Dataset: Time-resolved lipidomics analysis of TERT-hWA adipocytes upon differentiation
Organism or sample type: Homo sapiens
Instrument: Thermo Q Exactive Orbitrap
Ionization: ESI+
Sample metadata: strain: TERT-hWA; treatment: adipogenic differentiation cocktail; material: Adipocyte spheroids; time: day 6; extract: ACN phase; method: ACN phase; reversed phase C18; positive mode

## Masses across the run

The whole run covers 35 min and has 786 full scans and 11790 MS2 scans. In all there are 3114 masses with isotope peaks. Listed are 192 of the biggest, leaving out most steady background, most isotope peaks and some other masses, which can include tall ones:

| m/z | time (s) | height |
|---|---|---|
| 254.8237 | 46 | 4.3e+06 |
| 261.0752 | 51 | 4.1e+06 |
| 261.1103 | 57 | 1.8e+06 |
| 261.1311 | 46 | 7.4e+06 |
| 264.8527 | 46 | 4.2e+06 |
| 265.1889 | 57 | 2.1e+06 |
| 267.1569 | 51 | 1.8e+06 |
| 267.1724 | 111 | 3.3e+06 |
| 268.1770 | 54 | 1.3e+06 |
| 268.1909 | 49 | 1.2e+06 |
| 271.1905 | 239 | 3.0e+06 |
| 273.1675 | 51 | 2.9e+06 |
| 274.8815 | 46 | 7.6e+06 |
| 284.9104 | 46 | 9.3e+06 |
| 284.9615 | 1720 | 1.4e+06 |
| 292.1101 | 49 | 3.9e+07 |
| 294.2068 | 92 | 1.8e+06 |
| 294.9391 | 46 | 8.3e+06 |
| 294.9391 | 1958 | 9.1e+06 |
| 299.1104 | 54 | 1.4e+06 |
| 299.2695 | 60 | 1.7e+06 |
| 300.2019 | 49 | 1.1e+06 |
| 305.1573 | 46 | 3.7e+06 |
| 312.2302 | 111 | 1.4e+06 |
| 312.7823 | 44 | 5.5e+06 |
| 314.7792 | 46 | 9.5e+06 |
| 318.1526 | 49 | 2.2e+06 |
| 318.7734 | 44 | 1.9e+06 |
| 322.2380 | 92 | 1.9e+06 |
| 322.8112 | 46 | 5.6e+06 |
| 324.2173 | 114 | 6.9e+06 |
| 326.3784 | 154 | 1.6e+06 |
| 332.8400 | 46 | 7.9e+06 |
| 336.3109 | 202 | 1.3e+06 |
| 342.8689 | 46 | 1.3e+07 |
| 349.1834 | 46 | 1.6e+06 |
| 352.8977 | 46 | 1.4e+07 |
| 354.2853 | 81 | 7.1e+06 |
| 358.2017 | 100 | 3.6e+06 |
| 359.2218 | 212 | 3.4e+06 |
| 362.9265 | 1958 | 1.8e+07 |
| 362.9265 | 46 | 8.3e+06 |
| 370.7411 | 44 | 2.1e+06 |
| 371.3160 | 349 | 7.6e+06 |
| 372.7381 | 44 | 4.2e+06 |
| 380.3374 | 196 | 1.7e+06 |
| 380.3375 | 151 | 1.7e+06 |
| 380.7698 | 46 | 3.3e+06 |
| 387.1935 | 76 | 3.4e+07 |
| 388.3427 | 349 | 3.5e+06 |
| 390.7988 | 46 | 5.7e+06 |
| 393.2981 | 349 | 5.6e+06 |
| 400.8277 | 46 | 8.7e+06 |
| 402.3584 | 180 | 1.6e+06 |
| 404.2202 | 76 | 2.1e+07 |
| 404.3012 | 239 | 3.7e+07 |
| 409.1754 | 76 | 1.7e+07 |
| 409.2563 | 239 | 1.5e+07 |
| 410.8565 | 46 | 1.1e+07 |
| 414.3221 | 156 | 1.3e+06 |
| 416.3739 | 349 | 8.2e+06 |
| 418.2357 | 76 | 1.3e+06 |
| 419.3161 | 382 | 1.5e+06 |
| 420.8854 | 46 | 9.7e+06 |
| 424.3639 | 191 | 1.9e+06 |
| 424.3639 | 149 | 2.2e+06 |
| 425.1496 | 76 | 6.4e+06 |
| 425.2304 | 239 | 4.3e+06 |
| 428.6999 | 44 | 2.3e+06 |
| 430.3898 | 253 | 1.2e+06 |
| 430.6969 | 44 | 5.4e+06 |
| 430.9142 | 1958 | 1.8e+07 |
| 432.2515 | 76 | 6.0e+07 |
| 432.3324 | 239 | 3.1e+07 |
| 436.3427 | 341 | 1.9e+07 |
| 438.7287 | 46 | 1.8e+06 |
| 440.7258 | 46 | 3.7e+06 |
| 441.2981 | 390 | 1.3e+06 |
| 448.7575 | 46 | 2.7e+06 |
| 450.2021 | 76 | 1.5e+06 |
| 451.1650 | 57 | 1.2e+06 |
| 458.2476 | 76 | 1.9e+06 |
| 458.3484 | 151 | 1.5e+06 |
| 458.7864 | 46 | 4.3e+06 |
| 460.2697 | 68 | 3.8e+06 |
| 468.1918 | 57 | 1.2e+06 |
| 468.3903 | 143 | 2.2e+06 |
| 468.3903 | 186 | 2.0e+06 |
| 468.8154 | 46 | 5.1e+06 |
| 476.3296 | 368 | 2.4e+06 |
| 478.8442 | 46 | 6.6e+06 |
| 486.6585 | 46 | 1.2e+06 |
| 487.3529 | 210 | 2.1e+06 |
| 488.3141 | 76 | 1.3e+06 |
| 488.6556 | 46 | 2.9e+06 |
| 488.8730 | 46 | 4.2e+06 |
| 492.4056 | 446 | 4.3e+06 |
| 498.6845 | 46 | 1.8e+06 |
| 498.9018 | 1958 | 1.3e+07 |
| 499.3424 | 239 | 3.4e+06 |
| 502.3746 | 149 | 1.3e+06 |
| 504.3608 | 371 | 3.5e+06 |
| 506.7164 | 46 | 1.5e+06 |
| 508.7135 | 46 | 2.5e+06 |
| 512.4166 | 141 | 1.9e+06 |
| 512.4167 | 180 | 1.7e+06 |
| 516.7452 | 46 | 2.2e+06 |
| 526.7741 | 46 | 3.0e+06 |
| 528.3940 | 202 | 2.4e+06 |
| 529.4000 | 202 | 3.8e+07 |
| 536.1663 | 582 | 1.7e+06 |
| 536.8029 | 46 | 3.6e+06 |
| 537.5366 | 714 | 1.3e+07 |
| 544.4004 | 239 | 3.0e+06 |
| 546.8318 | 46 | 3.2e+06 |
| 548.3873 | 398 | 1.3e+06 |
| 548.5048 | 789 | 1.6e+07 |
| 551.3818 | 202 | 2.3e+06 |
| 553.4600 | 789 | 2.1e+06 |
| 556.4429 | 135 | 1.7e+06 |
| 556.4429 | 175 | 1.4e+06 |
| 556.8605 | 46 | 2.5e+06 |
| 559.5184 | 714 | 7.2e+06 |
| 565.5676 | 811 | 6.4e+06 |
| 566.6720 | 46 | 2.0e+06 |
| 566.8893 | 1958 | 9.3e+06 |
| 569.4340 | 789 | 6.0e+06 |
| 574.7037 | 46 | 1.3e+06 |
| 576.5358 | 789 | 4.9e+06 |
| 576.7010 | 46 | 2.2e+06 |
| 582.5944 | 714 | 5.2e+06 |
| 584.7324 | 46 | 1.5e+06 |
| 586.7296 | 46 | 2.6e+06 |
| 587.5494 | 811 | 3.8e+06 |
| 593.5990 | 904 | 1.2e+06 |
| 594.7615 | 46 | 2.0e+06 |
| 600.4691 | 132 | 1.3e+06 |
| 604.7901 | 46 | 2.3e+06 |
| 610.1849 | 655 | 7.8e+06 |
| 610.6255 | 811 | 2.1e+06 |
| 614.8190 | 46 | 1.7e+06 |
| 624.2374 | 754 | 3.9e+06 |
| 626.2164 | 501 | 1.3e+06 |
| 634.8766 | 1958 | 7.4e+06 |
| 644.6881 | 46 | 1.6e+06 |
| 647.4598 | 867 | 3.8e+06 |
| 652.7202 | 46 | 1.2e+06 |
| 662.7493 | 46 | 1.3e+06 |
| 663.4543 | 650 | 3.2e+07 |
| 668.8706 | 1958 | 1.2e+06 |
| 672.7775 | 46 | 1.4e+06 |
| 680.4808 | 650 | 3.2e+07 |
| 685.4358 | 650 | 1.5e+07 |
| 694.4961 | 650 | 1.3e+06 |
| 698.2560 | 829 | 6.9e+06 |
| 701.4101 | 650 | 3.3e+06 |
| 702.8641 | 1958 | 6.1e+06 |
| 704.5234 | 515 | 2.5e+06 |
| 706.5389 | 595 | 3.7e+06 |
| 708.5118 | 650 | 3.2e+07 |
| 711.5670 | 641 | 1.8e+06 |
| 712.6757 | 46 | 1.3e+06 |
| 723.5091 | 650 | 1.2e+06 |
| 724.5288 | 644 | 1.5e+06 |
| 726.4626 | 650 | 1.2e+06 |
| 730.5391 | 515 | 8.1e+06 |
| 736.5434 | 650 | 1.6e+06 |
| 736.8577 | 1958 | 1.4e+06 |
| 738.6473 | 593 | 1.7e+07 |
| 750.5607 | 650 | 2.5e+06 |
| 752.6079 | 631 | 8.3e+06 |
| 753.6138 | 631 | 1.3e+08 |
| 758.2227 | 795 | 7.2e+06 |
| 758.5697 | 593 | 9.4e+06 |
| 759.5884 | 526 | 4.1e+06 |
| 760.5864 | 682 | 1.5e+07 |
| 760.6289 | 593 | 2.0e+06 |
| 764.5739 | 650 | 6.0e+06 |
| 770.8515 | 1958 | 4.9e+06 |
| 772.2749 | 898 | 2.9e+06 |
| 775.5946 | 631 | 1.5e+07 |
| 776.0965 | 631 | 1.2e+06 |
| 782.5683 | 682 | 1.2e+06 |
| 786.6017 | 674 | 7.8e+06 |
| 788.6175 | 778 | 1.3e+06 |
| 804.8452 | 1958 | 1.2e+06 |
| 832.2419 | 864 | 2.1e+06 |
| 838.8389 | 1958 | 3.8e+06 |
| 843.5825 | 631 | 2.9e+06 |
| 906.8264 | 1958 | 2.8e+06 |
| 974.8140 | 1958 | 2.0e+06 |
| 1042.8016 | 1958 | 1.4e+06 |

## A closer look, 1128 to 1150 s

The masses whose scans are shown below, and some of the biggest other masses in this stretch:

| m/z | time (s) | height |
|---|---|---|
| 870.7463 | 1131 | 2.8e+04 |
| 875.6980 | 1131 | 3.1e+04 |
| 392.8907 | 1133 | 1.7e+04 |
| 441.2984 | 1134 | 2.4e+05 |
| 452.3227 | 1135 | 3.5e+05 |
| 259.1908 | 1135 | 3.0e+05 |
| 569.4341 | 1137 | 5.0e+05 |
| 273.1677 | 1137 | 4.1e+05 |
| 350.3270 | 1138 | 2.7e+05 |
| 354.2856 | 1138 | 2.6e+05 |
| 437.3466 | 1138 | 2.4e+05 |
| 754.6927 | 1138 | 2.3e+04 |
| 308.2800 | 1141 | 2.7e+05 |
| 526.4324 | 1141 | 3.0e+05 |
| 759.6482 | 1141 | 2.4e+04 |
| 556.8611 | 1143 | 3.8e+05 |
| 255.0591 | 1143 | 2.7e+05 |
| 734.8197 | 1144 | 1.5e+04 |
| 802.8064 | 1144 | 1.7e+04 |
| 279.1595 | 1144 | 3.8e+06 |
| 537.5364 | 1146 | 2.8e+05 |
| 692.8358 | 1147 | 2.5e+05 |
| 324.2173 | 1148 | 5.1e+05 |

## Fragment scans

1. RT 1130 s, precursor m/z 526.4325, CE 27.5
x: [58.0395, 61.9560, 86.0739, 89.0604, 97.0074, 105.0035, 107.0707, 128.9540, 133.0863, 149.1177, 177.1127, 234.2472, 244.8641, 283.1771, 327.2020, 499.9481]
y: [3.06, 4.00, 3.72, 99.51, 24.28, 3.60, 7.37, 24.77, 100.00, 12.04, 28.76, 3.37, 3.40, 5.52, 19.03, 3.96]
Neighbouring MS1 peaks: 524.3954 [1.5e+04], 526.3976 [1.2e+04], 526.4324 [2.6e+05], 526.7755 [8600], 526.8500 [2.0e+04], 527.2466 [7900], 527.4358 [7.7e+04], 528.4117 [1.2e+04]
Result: Ion C27H60NO8+, likely [M+NH4]+ of C27H56O8; structure open.
Candidates for C27H56O8 [M+NH4]+, with the chance of each:
- CCCCCCCCCCCCCOCCOCCOCCOCCOCCOCCOCCO 0.27
- CC(C)CCCCCCCCCCOCCOCCOCCOCCOCCOCCOCCO 0.07
- CCCCCCCCCCCC(C)OCCOCCOCCOCCOCCOCCOCCO (in silico) 0.04
- none of these 0.62
Peaks:
- m/z 327.2020 C14H31O8+ loss of C13H29N
- m/z 149.1177 C7H17O3+
- m/z 107.0707 C4H11O3+

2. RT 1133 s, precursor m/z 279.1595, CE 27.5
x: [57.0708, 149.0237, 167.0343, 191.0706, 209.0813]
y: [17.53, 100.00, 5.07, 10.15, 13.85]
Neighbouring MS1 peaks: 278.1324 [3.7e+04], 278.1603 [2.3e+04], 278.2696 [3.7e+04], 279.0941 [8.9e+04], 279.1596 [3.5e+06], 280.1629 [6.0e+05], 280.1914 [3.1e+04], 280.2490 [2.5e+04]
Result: Ion C16H23O4+, likely [M+H]+ of C16H22O4; structure open. Likely class: Benzene and substituted derivatives.
Candidates for C16H22O4 [M+H]+, with the chance of each:
- 2-O-pentan-2-yl 1-O-propyl benzene-1,2-dicarboxylate, CCCOC(=O)c1ccccc1C(=O)OC(C)CCC 0.06
- Dibutyl phthalate, CCCCOC(=O)c1ccccc1C(=O)OCCCC 0.04
- Diisobutyl phthalate, CC(C)COC(=O)c1ccccc1C(=O)OCC(C)C 0.03
- none of these 0.87
Peaks:
- m/z 209.0813 C11H13O4+ loss of C5H10
- m/z 191.0706 C11H11O3+ loss of C5H12O
- m/z 167.0343 C8H7O4+ loss of C8H16
- m/z 149.0237 C8H5O3+ loss of C8H18O
- m/z 57.0708 C4H9+

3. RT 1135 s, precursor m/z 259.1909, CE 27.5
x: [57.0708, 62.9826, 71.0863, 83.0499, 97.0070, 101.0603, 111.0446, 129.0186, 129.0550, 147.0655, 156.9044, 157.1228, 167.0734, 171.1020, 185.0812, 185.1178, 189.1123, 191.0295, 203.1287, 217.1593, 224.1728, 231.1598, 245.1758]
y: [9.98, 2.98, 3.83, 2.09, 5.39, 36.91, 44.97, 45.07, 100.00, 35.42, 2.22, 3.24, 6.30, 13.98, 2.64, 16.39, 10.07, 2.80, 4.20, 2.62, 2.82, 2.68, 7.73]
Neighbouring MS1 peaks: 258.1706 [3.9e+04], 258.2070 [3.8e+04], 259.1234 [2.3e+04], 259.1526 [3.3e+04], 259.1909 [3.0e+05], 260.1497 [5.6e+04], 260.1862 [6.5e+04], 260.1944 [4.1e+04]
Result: Ion C14H27O4+, likely [M+H]+ of C14H26O4; structure open. Likely class: Fatty Acyls.
Peaks:
- m/z 245.1758 C13H25O4+ loss of CH2
- m/z 203.1287 C10H19O4+ loss of C4H8
- m/z 189.1123 C9H17O4+ loss of C5H10
- m/z 185.1178 C10H17O3+ loss of C4H10O
- m/z 171.1020 C9H15O3+ loss of C5H12O
- m/z 147.0655 C6H11O4+ loss of C8H16
- m/z 129.0550 C6H9O3+ loss of C8H18O
- m/z 111.0446 C6H7O2+
- m/z 101.0603 C5H9O2+ loss of C9H18O2
- m/z 57.0708 C4H9+

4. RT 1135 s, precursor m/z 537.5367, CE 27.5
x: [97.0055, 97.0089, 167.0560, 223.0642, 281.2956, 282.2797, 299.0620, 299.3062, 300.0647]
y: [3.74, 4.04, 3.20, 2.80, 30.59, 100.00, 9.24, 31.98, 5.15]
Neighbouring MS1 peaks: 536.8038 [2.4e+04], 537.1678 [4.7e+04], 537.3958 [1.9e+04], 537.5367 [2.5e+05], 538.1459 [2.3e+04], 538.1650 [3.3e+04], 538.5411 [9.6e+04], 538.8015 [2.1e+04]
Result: Best ion formula, uncertain: C34H69N2O2+. The call may need more than this one scan.
Candidates for C34H68N2O2 [M+H]+, with the chance of each:
- N-[2-(hexadecanoylamino)ethyl]hexadecanamide, CCCCCCCCCCCCCCCC(=O)NCCNC(=O)CCCCCCCCCCCCCCC 0.48
- none of these 0.52
Peaks:
- m/z 299.3062 C18H39N2O+
- m/z 282.2797 C18H36NO+
- m/z 281.2956 C18H37N2+

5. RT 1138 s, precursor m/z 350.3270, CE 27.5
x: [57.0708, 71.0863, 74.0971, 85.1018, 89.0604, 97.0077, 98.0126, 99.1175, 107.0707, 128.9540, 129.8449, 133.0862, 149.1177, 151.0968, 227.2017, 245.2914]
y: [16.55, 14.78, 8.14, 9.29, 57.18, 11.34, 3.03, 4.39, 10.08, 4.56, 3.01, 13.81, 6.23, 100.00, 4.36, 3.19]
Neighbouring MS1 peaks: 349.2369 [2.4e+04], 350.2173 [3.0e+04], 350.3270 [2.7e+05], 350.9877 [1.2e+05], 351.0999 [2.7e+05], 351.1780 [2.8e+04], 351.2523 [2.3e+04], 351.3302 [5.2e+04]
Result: [M+NH4]+ of C19H40O4; a weak lead is 2-[2-(2-tridecoxyethoxy)ethoxy]ethanol, CCCCCCCCCCCCCOCCOCCOCCO or something close to it. Likely class: Organooxygen compounds.
Peaks:
- m/z 151.0968 C6H15O4+ loss of C13H29N
- m/z 149.1177 C7H17O3+
- m/z 107.0707 C4H11O3+
- m/z 99.1175 C7H15+
- m/z 85.1018 C6H13+
- m/z 71.0863 C5H11+
- m/z 57.0708 C4H9+

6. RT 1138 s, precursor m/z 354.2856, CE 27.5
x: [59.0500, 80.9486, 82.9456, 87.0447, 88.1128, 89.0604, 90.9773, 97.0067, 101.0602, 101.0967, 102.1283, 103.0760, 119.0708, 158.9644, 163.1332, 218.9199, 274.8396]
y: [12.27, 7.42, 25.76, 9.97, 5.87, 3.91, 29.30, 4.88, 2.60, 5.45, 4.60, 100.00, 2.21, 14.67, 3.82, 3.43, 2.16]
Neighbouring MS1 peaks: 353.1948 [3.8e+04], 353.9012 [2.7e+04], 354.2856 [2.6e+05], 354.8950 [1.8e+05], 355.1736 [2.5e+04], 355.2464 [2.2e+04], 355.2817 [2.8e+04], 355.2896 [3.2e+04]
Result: Tentatively CCCCOCCOCCOCOCCOCCOCCCC (C17H36O6, [M+NH4]+).
Candidates for C17H36O6 [M+NH4]+, with the chance of each:
- CCCCOCCOCCOCOCCOCCOCCCC 0.61
- none of these 0.39
Peaks:
- m/z 103.0760 C5H11O2+
- m/z 101.0967 C6H13O+
- m/z 87.0447 C4H7O2+
- m/z 59.0500 C3H7O+

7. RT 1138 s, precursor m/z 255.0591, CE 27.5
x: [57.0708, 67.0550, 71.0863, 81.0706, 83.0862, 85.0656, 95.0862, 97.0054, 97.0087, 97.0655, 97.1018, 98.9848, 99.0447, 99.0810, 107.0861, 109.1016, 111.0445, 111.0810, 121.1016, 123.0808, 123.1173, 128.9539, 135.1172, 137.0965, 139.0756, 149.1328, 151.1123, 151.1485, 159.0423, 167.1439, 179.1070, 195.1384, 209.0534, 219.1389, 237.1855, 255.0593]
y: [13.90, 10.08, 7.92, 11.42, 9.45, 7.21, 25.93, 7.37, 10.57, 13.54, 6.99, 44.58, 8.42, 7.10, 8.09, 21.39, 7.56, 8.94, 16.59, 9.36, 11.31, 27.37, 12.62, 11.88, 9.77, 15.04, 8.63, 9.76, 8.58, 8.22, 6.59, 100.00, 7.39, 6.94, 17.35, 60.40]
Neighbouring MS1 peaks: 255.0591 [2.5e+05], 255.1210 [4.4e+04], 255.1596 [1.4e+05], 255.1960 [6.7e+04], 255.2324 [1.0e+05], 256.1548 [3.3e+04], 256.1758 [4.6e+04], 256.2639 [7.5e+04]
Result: Fragments with one fitting formula: 99.0447 C5H7O2+. The spectrum may be mixed.

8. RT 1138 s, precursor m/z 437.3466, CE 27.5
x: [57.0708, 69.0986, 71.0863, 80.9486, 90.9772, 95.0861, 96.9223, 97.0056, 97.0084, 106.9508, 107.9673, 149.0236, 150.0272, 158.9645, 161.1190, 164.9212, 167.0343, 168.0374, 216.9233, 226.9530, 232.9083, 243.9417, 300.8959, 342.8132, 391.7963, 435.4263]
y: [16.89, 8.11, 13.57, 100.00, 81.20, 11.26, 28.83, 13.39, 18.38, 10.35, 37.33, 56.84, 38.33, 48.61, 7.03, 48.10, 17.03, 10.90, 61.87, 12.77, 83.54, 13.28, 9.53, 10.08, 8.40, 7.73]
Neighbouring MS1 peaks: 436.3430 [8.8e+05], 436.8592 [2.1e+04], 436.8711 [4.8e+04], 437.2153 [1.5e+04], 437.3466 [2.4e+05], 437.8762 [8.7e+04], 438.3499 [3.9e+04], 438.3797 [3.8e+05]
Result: Composition C26H46NO4+; not identified further. The selected precursor is its M+1 isotope peak.

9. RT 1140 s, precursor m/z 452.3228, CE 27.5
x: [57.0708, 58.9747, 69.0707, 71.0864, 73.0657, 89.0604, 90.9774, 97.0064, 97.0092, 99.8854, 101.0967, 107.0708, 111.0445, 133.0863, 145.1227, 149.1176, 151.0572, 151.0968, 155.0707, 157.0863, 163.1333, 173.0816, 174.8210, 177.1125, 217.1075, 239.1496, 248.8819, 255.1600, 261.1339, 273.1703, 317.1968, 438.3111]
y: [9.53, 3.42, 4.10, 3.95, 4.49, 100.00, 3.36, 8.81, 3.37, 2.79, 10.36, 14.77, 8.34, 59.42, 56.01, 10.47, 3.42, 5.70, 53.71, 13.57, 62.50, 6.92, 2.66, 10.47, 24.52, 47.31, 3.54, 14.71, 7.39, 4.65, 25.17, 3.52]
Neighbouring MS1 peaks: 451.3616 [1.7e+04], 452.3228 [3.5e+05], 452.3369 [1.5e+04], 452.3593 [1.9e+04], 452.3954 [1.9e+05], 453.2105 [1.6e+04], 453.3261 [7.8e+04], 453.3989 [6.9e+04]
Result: [M+NH4]+ of C22H42O8, probably Bis[2-(2-butoxyethoxy)ethyl] hexandioate, CCCCOCCOCCOC(=O)CCCCC(=O)OCCOCCOCCCC.
Candidates for C22H42O8 [M+NH4]+, with the chance of each:
- Bis[2-(2-butoxyethoxy)ethyl] hexandioate, CCCCOCCOCCOC(=O)CCCCC(=O)OCCOCCOCCCC 0.72
- none of these 0.28
Peaks:
- m/z 239.1496 C10H23O6+
- m/z 217.1075 C10H17O5+
- m/z 177.1125 C8H17O4+
- m/z 173.0816 C8H13O4+
- m/z 163.1333 C8H19O3+
- m/z 157.0863 C8H13O3+
- m/z 155.0707 C8H11O3+
- m/z 151.0968 C6H15O4+
- m/z 149.1176 C7H17O3+
- m/z 145.1227 C8H17O2+
- m/z 133.0863 C6H13O3+
- m/z 111.0445 C6H7O2+
- m/z 107.0708 C4H11O3+
- m/z 101.0967 C6H13O+
- m/z 89.0604 C4H9O2+
- m/z 73.0657 C4H9O+
- m/z 69.0707 C5H9+
- m/z 57.0708 C4H9+

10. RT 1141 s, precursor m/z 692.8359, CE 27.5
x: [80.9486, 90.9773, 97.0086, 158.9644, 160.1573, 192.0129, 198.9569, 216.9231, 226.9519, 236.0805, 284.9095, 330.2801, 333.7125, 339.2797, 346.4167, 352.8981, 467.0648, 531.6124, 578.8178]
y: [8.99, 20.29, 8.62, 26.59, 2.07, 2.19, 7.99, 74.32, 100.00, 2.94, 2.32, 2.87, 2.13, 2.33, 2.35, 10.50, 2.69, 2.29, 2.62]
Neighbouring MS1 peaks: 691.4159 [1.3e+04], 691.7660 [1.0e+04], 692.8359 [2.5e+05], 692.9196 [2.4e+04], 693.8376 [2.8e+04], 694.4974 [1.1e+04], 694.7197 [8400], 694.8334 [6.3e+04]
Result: Likely inorganic or metal-containing ion.

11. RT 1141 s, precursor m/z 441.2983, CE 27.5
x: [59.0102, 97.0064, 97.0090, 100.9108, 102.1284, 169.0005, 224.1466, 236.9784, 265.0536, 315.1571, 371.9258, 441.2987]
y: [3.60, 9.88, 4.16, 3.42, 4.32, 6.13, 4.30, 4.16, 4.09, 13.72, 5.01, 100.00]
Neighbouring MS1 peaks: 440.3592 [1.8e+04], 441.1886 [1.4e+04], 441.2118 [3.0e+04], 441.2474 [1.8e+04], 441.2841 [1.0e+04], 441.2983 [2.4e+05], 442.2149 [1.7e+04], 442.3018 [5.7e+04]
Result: Best ion formula, uncertain: C26H42NaO4+. The call may need more than this one scan.

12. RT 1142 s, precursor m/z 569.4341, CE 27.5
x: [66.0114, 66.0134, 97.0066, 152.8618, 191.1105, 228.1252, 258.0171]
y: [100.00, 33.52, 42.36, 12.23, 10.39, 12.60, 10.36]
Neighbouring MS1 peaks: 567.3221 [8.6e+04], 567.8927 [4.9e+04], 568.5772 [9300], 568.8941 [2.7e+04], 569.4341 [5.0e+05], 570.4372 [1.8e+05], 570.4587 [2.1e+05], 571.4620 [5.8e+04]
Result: Composition C35H62KO3+; not identified further. Another ion of the same compound would help confirm this.

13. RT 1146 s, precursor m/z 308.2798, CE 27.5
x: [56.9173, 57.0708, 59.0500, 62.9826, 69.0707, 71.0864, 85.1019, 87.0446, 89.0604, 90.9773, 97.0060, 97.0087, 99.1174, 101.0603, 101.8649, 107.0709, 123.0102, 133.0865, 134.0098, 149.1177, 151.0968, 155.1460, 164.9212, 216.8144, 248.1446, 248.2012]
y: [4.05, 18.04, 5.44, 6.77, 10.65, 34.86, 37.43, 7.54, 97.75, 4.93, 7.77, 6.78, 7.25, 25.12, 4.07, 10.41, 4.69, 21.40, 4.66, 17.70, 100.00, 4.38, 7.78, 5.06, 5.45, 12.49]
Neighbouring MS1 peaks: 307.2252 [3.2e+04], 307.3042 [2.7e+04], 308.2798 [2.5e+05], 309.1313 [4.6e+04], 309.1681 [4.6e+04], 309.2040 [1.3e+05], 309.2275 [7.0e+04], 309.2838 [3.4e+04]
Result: [M+NH4]+ of C16H34O4; a weak lead is 2-[2-(2-decoxyethoxy)ethoxy]ethanol, CCCCCCCCCCOCCOCCOCCO or something close to it. Likely class: Organooxygen compounds.
Candidates for C16H34O4 [M+NH4]+, with the chance of each:
- 2-[2-(2-decoxyethoxy)ethoxy]ethanol, CCCCCCCCCCOCCOCCOCCO 0.39
- 2-[2-(2-decan-2-yloxyethoxy)ethoxy]ethanol, CCCCCCCCC(C)OCCOCCOCCO 0.18
- none of these 0.43
Peaks:
- m/z 151.0968 C6H15O4+ loss of C10H23N
- m/z 149.1177 C7H17O3+ loss of C9H21NO
- m/z 107.0709 C4H11O3+
- m/z 101.0603 C5H9O2+
- m/z 99.1174 C7H15+
- m/z 87.0446 C4H7O2+
- m/z 85.1019 C6H13+
- m/z 71.0864 C5H11+
- m/z 69.0707 C5H9+
- m/z 59.0500 C3H7O+
- m/z 57.0708 C4H9+

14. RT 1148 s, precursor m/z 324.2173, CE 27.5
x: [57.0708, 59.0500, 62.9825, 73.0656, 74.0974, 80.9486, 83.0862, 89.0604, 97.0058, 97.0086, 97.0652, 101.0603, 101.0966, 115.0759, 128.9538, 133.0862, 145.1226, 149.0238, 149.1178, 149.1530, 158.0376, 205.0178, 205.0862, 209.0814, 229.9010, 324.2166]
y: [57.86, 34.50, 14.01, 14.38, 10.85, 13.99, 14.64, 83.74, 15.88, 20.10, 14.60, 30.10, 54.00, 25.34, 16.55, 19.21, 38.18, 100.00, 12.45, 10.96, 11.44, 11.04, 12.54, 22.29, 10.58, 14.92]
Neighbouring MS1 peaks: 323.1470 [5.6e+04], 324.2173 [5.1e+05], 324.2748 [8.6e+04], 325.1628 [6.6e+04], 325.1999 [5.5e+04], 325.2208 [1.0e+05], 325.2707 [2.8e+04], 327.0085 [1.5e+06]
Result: [M+NH4]+ of C18H26O4; a weak lead is Dipentyl phthalate, CCCCCOC(=O)c1ccccc1C(=O)OCCCCC or something close to it.
Peaks:
- m/z 324.2166 precursor
- m/z 209.0814 C11H13O4+ loss of C7H17N
- m/z 158.0376 C10H6O2+•
- m/z 149.1178 C7H17O3+ loss of C11H13NO
- m/z 149.0238 C8H5O3+
- m/z 145.1226 C8H17O2+ loss of C10H13NO2
- m/z 115.0759 C6H11O2+
- m/z 101.0966 C6H13O+
- m/z 101.0603 C5H9O2+
- m/z 97.0652 C6H9O+
- m/z 83.0862 C6H11+
- m/z 73.0656 C4H9O+
- m/z 59.0500 C3H7O+
- m/z 57.0708 C4H9+

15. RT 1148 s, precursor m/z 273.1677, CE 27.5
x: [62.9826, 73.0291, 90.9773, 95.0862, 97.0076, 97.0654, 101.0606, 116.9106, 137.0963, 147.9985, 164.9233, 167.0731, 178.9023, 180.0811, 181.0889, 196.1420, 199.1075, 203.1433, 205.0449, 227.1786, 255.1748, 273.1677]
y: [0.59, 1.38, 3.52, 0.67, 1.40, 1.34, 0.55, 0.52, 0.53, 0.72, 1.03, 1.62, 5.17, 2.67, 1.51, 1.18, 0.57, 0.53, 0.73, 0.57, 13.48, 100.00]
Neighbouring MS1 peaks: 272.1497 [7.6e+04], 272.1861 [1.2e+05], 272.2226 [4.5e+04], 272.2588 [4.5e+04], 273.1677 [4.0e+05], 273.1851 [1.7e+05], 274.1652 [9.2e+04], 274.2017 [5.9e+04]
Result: Composition C12H26NaO5+; not identified further. Another ion of the same compound would help confirm this.

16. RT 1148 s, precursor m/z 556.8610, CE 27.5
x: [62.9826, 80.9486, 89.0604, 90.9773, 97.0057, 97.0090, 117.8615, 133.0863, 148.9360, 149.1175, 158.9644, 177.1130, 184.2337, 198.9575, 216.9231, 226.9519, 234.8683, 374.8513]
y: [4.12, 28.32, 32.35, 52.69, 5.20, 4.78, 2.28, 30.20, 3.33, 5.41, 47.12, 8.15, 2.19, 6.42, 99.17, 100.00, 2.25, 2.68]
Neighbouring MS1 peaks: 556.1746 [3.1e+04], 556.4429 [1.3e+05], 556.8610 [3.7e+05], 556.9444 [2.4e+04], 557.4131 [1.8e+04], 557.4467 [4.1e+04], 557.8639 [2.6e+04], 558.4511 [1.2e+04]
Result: Likely inorganic or metal-containing ion.

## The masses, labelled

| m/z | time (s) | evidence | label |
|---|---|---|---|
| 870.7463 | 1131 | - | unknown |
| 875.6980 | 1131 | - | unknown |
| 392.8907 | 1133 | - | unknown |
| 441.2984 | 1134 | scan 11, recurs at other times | tentatively C26H42NaO4+ (perhaps background, or a peak's tail) |
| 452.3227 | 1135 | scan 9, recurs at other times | likely Bis[2-(2-butoxyethoxy)ethyl] hexandioate, C22H42O8 [M+NH4]+, usually a lab contaminant (perhaps background, or a peak's tail) |
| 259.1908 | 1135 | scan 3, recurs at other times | probably C14H26O4 [M+H]+ (perhaps background, or a peak's tail) |
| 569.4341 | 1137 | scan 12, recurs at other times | probably C35H62KO3+ (perhaps background, or a peak's tail) |
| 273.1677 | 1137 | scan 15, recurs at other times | probably C12H26NaO5+ (perhaps background, or a peak's tail) |
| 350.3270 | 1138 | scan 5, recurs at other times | tentatively 2-[2-(2-tridecoxyethoxy)ethoxy]ethanol or an isomer, C19H40O4 [M+NH4]+, usually a lab contaminant (perhaps background, or a peak's tail) |
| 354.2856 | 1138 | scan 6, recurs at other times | tentatively CCCCOCCOCCOCOCCOCCOCCCC, C17H36O6 [M+NH4]+, usually a lab contaminant (perhaps background, or a peak's tail) |
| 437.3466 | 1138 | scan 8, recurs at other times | perhaps an isotope peak of C26H46NO4+ (perhaps background, or a peak's tail) |
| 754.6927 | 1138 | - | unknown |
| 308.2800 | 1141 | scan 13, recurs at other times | tentatively 2-[2-(2-decoxyethoxy)ethoxy]ethanol or an isomer, C16H34O4 [M+NH4]+, usually a lab contaminant (perhaps background, or a peak's tail) |
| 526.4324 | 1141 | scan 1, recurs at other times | probably C27H56O8 [M+NH4]+ (perhaps background, or a peak's tail) |
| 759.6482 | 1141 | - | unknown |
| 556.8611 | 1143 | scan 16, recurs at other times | probably an inorganic or metal-containing ion (perhaps background, or a peak's tail) |
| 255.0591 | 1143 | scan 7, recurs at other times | unknown (perhaps background, or a peak's tail) |
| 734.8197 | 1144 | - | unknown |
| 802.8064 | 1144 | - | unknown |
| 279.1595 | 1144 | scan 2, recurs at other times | probably C16H22O4 [M+H]+ (perhaps background, or a peak's tail) |
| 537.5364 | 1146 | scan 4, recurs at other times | tentatively C34H69N2O2+ (perhaps background, or a peak's tail) |
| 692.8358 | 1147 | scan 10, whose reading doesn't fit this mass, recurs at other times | unknown (perhaps background, or a peak's tail) |
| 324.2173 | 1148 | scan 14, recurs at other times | tentatively Dipentyl phthalate or an isomer, C18H26O4 [M+NH4]+, usually a lab contaminant (perhaps background, or a peak's tail) |